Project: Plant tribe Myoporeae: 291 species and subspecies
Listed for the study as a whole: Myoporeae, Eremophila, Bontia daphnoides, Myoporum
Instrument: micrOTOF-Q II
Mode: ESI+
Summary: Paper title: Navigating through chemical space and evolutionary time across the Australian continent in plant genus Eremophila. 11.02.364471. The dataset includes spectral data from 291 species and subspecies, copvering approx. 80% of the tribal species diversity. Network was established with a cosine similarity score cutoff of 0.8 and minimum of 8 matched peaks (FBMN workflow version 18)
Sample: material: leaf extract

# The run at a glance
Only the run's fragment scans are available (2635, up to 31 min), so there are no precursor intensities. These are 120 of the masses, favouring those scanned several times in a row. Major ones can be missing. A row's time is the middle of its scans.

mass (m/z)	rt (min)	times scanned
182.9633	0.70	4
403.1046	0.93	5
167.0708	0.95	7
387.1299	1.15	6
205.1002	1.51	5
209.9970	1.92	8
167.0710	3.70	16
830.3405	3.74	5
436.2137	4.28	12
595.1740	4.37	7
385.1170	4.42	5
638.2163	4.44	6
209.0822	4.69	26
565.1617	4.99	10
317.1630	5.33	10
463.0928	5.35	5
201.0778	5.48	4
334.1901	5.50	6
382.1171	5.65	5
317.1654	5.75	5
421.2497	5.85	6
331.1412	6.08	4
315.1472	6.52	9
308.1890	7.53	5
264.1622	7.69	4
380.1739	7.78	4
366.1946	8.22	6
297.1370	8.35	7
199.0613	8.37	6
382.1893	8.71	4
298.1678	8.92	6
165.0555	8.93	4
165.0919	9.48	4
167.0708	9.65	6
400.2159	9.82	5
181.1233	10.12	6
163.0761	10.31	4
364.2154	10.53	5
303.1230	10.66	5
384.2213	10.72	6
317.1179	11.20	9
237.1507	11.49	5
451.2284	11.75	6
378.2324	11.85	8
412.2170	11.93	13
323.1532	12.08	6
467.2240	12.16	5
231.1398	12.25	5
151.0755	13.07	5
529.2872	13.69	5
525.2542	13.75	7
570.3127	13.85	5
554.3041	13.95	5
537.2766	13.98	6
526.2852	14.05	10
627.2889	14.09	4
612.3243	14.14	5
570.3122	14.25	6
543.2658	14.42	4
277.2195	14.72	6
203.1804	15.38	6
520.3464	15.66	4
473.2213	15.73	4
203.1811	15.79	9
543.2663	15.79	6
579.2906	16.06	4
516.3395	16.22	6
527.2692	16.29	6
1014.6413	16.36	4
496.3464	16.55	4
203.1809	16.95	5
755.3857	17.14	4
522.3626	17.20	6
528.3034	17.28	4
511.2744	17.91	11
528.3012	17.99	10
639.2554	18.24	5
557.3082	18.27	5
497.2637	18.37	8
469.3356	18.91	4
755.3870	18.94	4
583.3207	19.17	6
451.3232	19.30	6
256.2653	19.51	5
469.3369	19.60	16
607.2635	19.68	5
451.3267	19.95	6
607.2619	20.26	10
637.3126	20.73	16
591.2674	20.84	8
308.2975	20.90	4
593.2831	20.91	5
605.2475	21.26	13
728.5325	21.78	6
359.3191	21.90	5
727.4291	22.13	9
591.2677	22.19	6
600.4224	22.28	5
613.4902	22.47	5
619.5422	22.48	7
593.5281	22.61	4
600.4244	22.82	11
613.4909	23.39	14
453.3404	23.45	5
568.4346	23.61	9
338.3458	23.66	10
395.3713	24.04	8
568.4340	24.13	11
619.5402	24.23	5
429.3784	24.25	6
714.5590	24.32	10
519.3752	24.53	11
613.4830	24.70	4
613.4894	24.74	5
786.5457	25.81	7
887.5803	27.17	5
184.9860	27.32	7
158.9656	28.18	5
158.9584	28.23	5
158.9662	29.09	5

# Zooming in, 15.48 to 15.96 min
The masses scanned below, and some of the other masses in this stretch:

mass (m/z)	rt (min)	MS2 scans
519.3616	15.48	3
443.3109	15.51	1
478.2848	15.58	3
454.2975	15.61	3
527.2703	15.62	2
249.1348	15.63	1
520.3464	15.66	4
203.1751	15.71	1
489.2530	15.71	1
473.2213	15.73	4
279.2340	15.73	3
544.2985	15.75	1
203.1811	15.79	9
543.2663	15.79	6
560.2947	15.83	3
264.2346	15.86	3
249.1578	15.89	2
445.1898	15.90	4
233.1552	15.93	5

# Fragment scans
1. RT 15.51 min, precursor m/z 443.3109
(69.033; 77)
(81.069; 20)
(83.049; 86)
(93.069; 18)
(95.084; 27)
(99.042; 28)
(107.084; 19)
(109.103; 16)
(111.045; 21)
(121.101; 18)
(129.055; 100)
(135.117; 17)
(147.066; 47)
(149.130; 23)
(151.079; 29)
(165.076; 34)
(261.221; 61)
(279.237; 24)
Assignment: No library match. No formula scored well. Small ions: 135.117 C10H15+, 121.101 C9H13+.

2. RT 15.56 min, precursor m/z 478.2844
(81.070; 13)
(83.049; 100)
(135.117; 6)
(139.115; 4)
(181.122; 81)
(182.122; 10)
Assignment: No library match. No formula scored well. Small ions: 135.117 C10H15+, 81.070 C6H9+.

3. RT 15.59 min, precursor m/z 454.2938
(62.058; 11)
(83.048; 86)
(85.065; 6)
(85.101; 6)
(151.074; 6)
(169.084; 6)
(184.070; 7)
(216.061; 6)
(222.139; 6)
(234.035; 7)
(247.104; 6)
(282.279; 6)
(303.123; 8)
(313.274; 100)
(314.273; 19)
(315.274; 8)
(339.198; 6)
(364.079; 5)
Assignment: Ion formula probably C21H45NO7P+. (p = 0.80). Likely class: Glycerophospholipids.
Assigned peaks:
  83.048: C5H7O+
  85.065: C5H9O+
  85.101: C6H13+
  151.074: C9H11O2+
  169.084: C9H13O3+
  216.061: C5H15NO6P+
  282.279: C18H36NO+
  313.274: C19H37O3+

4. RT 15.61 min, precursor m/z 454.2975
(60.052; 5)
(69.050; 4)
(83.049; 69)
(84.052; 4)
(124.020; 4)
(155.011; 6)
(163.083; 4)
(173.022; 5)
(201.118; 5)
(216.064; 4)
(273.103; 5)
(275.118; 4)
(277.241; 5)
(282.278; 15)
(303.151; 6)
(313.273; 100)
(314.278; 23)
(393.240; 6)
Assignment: lysophosphatidylethanolamine; LPE 16:0; C21H44NO7P; [M+H]+.
Assigned peaks:
  83.049: C5H7O+
  155.011: C3H8O5P+
  282.278: C18H36NO+
  313.273: C19H37O3+
  393.240: C19H38O6P+ loss of C2H7NO

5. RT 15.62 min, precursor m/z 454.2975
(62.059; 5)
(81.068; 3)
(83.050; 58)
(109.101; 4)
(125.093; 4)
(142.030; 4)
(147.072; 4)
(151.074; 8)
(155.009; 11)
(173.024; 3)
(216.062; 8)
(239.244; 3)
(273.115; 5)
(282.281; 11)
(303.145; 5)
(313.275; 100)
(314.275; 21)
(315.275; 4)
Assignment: Level 3: LPE 16:0 | C21H44NO7P | [M+H]+.
Assigned peaks:
  62.059: C2H8NO+
  83.050: C5H7O+
  151.074: C9H11O2+
  155.009: C3H8O5P+
  216.062: C5H15NO6P+
  282.281: C18H36NO+
  313.275: C19H37O3+

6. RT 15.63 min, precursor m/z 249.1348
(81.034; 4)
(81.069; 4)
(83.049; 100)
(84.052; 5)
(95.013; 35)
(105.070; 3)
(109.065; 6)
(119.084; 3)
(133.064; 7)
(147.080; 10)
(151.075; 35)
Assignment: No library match. Ranked ion formulas (unconfirmed): C11H21O6+, score 0.67. If right, neutral C11H20O6, [M+H]+. Under C11H21O6+: peaks explained: 151.075 C9H11O2+, 147.080 C10H11O+, 133.064 C9H9O+, 109.065 C7H9O+, 95.013 C5H3O2+, 83.049 C5H7O+, 81.034 C5H5O+.

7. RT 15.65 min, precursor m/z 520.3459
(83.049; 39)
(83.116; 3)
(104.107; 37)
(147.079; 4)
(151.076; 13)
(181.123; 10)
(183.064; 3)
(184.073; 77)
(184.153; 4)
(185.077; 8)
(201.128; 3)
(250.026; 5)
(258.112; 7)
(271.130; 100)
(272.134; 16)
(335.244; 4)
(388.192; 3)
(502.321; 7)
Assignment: A weak lead: LPC 18:2, C26H50NO7P, [M+H]+. (p = 0.56).
Assigned peaks:
  83.049: C5H7O+
  104.107: C5H14NO+
  147.079: C10H11O+
  151.076: C9H11O2+
  181.123: C11H17O2+
  184.073: C5H15NO4P+

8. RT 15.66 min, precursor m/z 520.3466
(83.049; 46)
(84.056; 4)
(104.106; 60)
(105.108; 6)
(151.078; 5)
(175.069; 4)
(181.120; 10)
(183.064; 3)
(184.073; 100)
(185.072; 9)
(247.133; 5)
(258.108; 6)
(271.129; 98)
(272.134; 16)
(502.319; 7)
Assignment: Ion formula probably C26H51NO7P+. (p = 0.53). Likely class: Glycerophospholipids.
Assigned peaks:
  83.049: C5H7O+
  104.106: C5H14NO+
  181.120: C11H17O2+
  184.073: C5H15NO4P+
  247.133: C15H19O3+
  258.108: C8H21NO6P+
  271.129: C10H24O6P+

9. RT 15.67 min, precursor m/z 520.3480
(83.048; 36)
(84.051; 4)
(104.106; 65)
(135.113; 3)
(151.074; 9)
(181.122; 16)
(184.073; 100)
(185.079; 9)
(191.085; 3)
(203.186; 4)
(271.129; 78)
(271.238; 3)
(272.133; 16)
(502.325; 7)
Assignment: C26H51NO7P+; most likely C26H50NO7P as [M+H]+. No structure assigned. (p = 0.75). Likely class: Glycerophospholipids. A better scan would help confirm this.
Assigned peaks:
  83.048: C5H7O+
  104.106: C5H14NO+
  151.074: C9H11O2+
  181.122: C11H17O2+
  184.073: C5H15NO4P+
  271.129: C10H24O6P+
  502.325: C26H49NO6P+ loss of H2O

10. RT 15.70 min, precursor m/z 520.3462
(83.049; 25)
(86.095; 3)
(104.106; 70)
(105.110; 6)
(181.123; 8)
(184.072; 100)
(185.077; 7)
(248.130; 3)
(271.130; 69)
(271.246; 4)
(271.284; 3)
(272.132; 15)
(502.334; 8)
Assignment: C26H51NO7P+; most likely C26H50NO7P as [M+H]+. No structure assigned. (p = 0.80). Likely class: Glycerophospholipids.
Assigned peaks:
  83.049: C5H7O+
  104.106: C5H14NO+
  181.123: C11H17O2+
  184.072: C5H15NO4P+

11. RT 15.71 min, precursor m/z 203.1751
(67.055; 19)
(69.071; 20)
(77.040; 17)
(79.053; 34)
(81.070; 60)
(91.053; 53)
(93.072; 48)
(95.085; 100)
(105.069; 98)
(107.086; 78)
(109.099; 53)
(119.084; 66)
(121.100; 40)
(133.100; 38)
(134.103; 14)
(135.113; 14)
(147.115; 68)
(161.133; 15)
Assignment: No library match. Ranked ion formulas (unconfirmed): C10H23N2O2+, score 0.26. Small ions: 69.071 C5H9+.

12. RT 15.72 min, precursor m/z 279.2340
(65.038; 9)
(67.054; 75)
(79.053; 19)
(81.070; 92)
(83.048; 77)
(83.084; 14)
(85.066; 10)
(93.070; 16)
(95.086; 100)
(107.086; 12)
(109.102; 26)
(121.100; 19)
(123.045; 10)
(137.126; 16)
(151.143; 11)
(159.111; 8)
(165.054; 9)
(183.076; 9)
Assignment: The ion is C18H31O2+. (p = 1.00). Likely class: Fatty Acyls.
Assigned peaks:
  65.038: C5H5+
  67.054: C5H7+
  79.053: C6H7+
  81.070: C6H9+
  83.048: C5H7O+
  83.084: C6H11+
  85.066: C5H9O+
  93.070: C7H9+
  95.086: C7H11+
  107.086: C8H11+
  109.102: C8H13+
  121.100: C9H13+
  123.045: C7H7O2+

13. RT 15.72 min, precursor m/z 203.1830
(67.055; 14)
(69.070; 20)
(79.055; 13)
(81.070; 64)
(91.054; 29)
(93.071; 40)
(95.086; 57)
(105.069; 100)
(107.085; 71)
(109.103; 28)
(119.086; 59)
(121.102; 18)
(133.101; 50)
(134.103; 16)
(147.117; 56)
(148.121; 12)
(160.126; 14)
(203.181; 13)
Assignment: The ion is C15H23+. (p = 0.99).
Assigned peaks:
  67.055: C5H7+
  69.070: C5H9+
  79.055: C6H7+
  81.070: C6H9+
  91.054: C7H7+
  93.071: C7H9+
  95.086: C7H11+
  105.069: C8H9+ loss of C7H14
  107.085: C8H11+ loss of C7H12
  119.086: C9H11+ loss of C6H12
  121.102: C9H13+ loss of C6H10
  133.101: C10H13+ loss of C5H10
  147.117: C11H15+ loss of C4H8
  203.181: C15H23+ precursor

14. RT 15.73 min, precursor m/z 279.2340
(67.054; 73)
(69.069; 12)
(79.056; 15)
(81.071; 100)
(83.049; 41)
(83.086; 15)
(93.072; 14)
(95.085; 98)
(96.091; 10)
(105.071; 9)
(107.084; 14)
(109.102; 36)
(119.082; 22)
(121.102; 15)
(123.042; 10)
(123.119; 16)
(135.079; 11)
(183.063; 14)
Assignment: The ion is C18H31O2+. (p = 0.98). Likely class: Fatty Acyls. A better scan would help confirm this.
Assigned peaks:
  67.054: C5H7+
  69.069: C5H9+
  81.071: C6H9+
  83.049: C5H7O+
  83.086: C6H11+
  95.085: C7H11+
  105.071: C8H9+
  107.084: C8H11+
  109.102: C8H13+
  121.102: C9H13+
  123.042: C7H7O2+
  135.079: C9H11O+

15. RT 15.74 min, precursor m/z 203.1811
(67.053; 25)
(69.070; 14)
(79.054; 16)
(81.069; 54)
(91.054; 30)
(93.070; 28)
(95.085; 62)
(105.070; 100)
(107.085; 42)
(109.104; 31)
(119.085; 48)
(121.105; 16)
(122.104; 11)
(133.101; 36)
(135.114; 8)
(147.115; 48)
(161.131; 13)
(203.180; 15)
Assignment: The ion is C15H23+. (p = 1.00).
Assigned peaks:
  67.053: C5H7+
  69.070: C5H9+
  79.054: C6H7+
  81.069: C6H9+
  91.054: C7H7+
  93.070: C7H9+
  95.085: C7H11+
  105.070: C8H9+ loss of C7H14
  107.085: C8H11+ loss of C7H12
  119.085: C9H11+ loss of C6H12
  133.101: C10H13+ loss of C5H10
  147.115: C11H15+ loss of C4H8
  161.131: C12H17+ loss of C3H6
  203.180: C15H23+ precursor

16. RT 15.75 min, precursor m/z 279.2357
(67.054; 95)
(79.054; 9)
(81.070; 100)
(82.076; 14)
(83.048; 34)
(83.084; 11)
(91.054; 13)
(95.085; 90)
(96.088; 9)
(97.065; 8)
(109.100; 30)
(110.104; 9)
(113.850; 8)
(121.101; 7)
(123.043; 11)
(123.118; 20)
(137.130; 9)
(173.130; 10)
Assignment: Probably FA 18:3, C18H30O2, as [M+H]+. (p = 0.76).
Assigned peaks:
  67.054: C5H7+
  79.054: C6H7+
  81.070: C6H9+
  83.048: C5H7O+
  83.084: C6H11+
  91.054: C7H7+
  95.085: C7H11+
  97.065: C6H9O+
  109.100: C8H13+
  121.101: C9H13+
  123.043: C7H7O2+
  123.118: C9H15+

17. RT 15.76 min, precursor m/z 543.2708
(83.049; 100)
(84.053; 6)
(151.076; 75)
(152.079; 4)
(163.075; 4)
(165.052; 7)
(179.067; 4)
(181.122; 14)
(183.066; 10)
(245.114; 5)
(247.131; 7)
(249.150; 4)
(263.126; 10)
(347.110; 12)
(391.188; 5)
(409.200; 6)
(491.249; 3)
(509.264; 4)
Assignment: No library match. Ranked ion formulas (unconfirmed): C27H40N2NaO8+, score 0.13.

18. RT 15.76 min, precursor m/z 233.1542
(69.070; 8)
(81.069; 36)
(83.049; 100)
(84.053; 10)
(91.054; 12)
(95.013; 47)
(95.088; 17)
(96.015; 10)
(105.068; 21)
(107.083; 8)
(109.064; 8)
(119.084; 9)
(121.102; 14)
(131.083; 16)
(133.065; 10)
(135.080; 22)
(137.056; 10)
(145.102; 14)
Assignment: The ion is C15H21O2+. (p = 0.97).
Assigned peaks:
  69.070: C5H9+
  81.069: C6H9+
  83.049: C5H7O+
  91.054: C7H7+
  95.013: C5H3O2+
  105.068: C8H9+
  109.064: C7H9O+
  119.084: C9H11+
  121.102: C9H13+
  133.065: C9H9O+
  135.080: C9H11O+ loss of C6H10O
  145.102: C11H13+ loss of C4H8O2

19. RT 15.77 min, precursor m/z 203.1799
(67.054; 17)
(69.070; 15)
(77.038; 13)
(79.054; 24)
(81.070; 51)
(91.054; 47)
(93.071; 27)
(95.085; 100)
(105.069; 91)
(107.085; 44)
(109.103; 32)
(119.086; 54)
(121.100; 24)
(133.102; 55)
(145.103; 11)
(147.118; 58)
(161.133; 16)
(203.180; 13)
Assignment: The ion is C15H23+. (p = 1.00).
Assigned peaks:
  67.054: C5H7+
  69.070: C5H9+
  77.038: C6H5+
  79.054: C6H7+
  81.070: C6H9+
  91.054: C7H7+
  93.071: C7H9+
  95.085: C7H11+
  105.069: C8H9+ loss of C7H14
  107.085: C8H11+ loss of C7H12
  119.086: C9H11+ loss of C6H12
  121.100: C9H13+ loss of C6H10
  133.102: C10H13+ loss of C5H10
  161.133: C12H17+ loss of C3H6
  203.180: C15H23+ precursor

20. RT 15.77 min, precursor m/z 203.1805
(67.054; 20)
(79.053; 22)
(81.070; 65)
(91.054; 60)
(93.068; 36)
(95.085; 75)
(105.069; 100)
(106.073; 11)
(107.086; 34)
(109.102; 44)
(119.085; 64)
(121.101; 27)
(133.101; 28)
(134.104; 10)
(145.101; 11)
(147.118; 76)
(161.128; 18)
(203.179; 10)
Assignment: The ion is C15H23+. (p = 0.92).
Assigned peaks:
  67.054: C5H7+
  79.053: C6H7+
  81.070: C6H9+
  91.054: C7H7+
  93.068: C7H9+
  95.085: C7H11+
  105.069: C8H9+ loss of C7H14
  107.086: C8H11+ loss of C7H12
  109.102: C8H13+ loss of C7H10
  119.085: C9H11+ loss of C6H12
  121.101: C9H13+ loss of C6H10
  133.101: C10H13+ loss of C5H10
  145.101: C11H13+ loss of C4H10
  147.118: C11H15+ loss of C4H8
  203.179: C15H23+ precursor

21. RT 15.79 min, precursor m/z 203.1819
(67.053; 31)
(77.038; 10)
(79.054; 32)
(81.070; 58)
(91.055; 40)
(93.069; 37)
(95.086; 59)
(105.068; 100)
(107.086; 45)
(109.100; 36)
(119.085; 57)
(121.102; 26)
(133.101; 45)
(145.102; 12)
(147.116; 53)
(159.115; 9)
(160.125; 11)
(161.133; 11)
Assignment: The ion is C15H23+. (p = 1.00).
Assigned peaks:
  67.053: C5H7+
  77.038: C6H5+
  79.054: C6H7+
  81.070: C6H9+
  91.055: C7H7+
  93.069: C7H9+
  95.086: C7H11+
  105.068: C8H9+ loss of C7H14
  107.086: C8H11+ loss of C7H12
  109.100: C8H13+ loss of C7H10
  119.085: C9H11+ loss of C6H12
  121.102: C9H13+ loss of C6H10
  133.101: C10H13+ loss of C5H10
  145.102: C11H13+ loss of C4H10
  147.116: C11H15+ loss of C4H8
  161.133: C12H17+ loss of C3H6

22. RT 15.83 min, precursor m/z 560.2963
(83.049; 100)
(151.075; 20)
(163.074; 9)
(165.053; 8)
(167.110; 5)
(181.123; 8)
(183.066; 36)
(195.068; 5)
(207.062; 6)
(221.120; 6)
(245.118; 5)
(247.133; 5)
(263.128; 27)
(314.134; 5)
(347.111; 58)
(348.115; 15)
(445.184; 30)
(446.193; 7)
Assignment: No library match. Ranked ion formulas (unconfirmed): C29H42N3O8+, score 0.09.

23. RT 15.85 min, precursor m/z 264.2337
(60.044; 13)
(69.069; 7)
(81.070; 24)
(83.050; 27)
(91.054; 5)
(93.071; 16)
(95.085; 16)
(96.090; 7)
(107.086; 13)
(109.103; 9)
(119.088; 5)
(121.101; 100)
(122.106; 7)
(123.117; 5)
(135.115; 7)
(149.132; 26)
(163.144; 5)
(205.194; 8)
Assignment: The ion is C17H30NO+. (p = 1.00). Likely class: Prenol lipids.
Assigned peaks:
  60.044: C2H6NO+
  69.069: C5H9+
  81.070: C6H9+
  83.050: C5H7O+
  91.054: C7H7+
  93.071: C7H9+
  95.085: C7H11+
  107.086: C8H11+
  121.101: C9H13+
  123.117: C9H15+
  135.115: C10H15+
  149.132: C11H17+
  205.194: C15H25+ loss of C2H5NO
Candidates for C17H29NO [M+H]+, with the chance of each:
  CC(=O)NC1(C)CCC(C(C)=CC=CC(C)C)CC1, p=0.16
  CC(=O)NC(C)(CCC=C(C)C)C1CC=C(C)CC1 (in silico), p=0.06
  CC(=O)NC12CCCC(C)(CCC3C1CC3(C)C)C2, p=0.04
  something else, p=0.74

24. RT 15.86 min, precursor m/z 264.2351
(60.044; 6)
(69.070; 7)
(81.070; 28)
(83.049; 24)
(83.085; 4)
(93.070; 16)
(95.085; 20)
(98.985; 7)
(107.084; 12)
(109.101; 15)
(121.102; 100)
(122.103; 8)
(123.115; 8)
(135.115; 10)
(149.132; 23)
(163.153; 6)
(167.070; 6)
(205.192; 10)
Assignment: The ion is C17H30NO+. (p = 1.00). Likely class: Prenol lipids.
Assigned peaks:
  60.044: C2H6NO+
  69.070: C5H9+
  81.070: C6H9+
  83.049: C5H7O+
  83.085: C6H11+
  93.070: C7H9+
  95.085: C7H11+
  107.084: C8H11+
  109.101: C8H13+
  121.102: C9H13+
  135.115: C10H15+
  149.132: C11H17+

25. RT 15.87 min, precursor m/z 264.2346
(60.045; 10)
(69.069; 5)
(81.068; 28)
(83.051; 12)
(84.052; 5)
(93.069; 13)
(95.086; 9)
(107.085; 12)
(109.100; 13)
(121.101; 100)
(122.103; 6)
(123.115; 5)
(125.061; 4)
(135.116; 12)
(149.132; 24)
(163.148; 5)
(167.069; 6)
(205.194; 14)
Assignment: The ion is C17H30NO+. (p = 1.00). Likely class: Prenol lipids.
Assigned peaks:
  60.045: C2H6NO+
  69.069: C5H9+
  81.068: C6H9+
  93.069: C7H9+
  95.086: C7H11+
  107.085: C8H11+
  109.100: C8H13+
  121.101: C9H13+
  123.115: C9H15+
  135.116: C10H15+
  149.132: C11H17+
  163.148: C12H19+
  205.194: C15H25+ loss of C2H5NO
Candidates for C17H29NO [M+H]+, with the chance of each:
  CC(=O)NC1(C)CCC(C(C)=CC=CC(C)C)CC1, p=0.16
  CC(=O)NC(C)(CCC=C(C)C)C1CC=C(C)CC1 (in silico), p=0.06
  CC(=O)NC12CCCC(C)(CCC3C1CC3(C)C)C2, p=0.04
  something else, p=0.74

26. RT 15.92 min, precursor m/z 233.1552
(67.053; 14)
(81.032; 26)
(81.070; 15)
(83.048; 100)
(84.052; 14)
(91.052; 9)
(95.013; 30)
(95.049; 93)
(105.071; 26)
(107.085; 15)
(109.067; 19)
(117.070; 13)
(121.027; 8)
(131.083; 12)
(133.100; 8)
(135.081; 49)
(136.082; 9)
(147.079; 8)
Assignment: The ion is C15H21O2+. (p = 1.00).
Assigned peaks:
  67.053: C5H7+
  81.032: C5H5O+
  81.070: C6H9+
  83.048: C5H7O+
  95.013: C5H3O2+
  95.049: C6H7O+
  105.071: C8H9+
  107.085: C8H11+
  117.070: C9H9+
  121.027: C7H5O2+
  133.100: C10H13+
  135.081: C9H11O+ loss of C6H10O
  147.079: C10H11O+ loss of C5H10O
Candidates for C15H20O2 [M+H]+, with the chance of each:
  9-(furan-3-yl)-2,6-dimethylnona-2,6-dien-4-one, CC(C)=CC(=O)CC(C)=CCCc1ccoc1, p=0.11
  something else, p=0.89

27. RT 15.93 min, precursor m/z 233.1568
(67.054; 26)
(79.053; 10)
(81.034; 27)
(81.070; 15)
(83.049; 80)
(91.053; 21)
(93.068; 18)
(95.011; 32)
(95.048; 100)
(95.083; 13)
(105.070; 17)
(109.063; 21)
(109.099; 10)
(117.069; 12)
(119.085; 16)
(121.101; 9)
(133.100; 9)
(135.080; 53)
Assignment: The ion is C15H21O2+. (p = 1.00).
Assigned peaks:
  67.054: C5H7+
  79.053: C6H7+
  81.034: C5H5O+
  81.070: C6H9+
  83.049: C5H7O+
  91.053: C7H7+
  93.068: C7H9+
  95.011: C5H3O2+
  95.048: C6H7O+
  105.070: C8H9+
  117.069: C9H9+
  119.085: C9H11+
  121.101: C9H13+
  133.100: C10H13+
  135.080: C9H11O+ loss of C6H10O
Candidates for C15H20O2 [M+H]+, with the chance of each:
  9-(furan-3-yl)-2,6-dimethylnona-2,6-dien-4-one, CC(C)=CC(=O)CC(C)=CCCc1ccoc1, p=0.11
  something else, p=0.89

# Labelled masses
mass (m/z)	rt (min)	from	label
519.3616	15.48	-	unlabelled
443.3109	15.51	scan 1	unlabelled
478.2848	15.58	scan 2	unlabelled
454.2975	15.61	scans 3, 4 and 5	LPE 16:0, C21H44NO7P [M+H]+
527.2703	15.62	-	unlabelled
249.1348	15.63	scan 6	unlabelled
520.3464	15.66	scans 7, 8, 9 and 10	tentatively LPC 18:2, C26H50NO7P [M+H]+
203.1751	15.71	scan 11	unlabelled
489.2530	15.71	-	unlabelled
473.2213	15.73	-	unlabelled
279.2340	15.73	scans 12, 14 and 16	likely FA 18:3, C18H30O2 [M+H]+
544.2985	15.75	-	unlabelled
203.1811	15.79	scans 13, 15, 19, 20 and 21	C15H23+
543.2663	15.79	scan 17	unlabelled
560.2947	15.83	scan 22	unlabelled
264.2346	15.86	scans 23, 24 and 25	C17H30NO+
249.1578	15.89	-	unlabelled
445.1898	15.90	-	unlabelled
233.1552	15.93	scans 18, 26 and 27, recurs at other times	C15H21O2+ (perhaps background, or a peak's tail)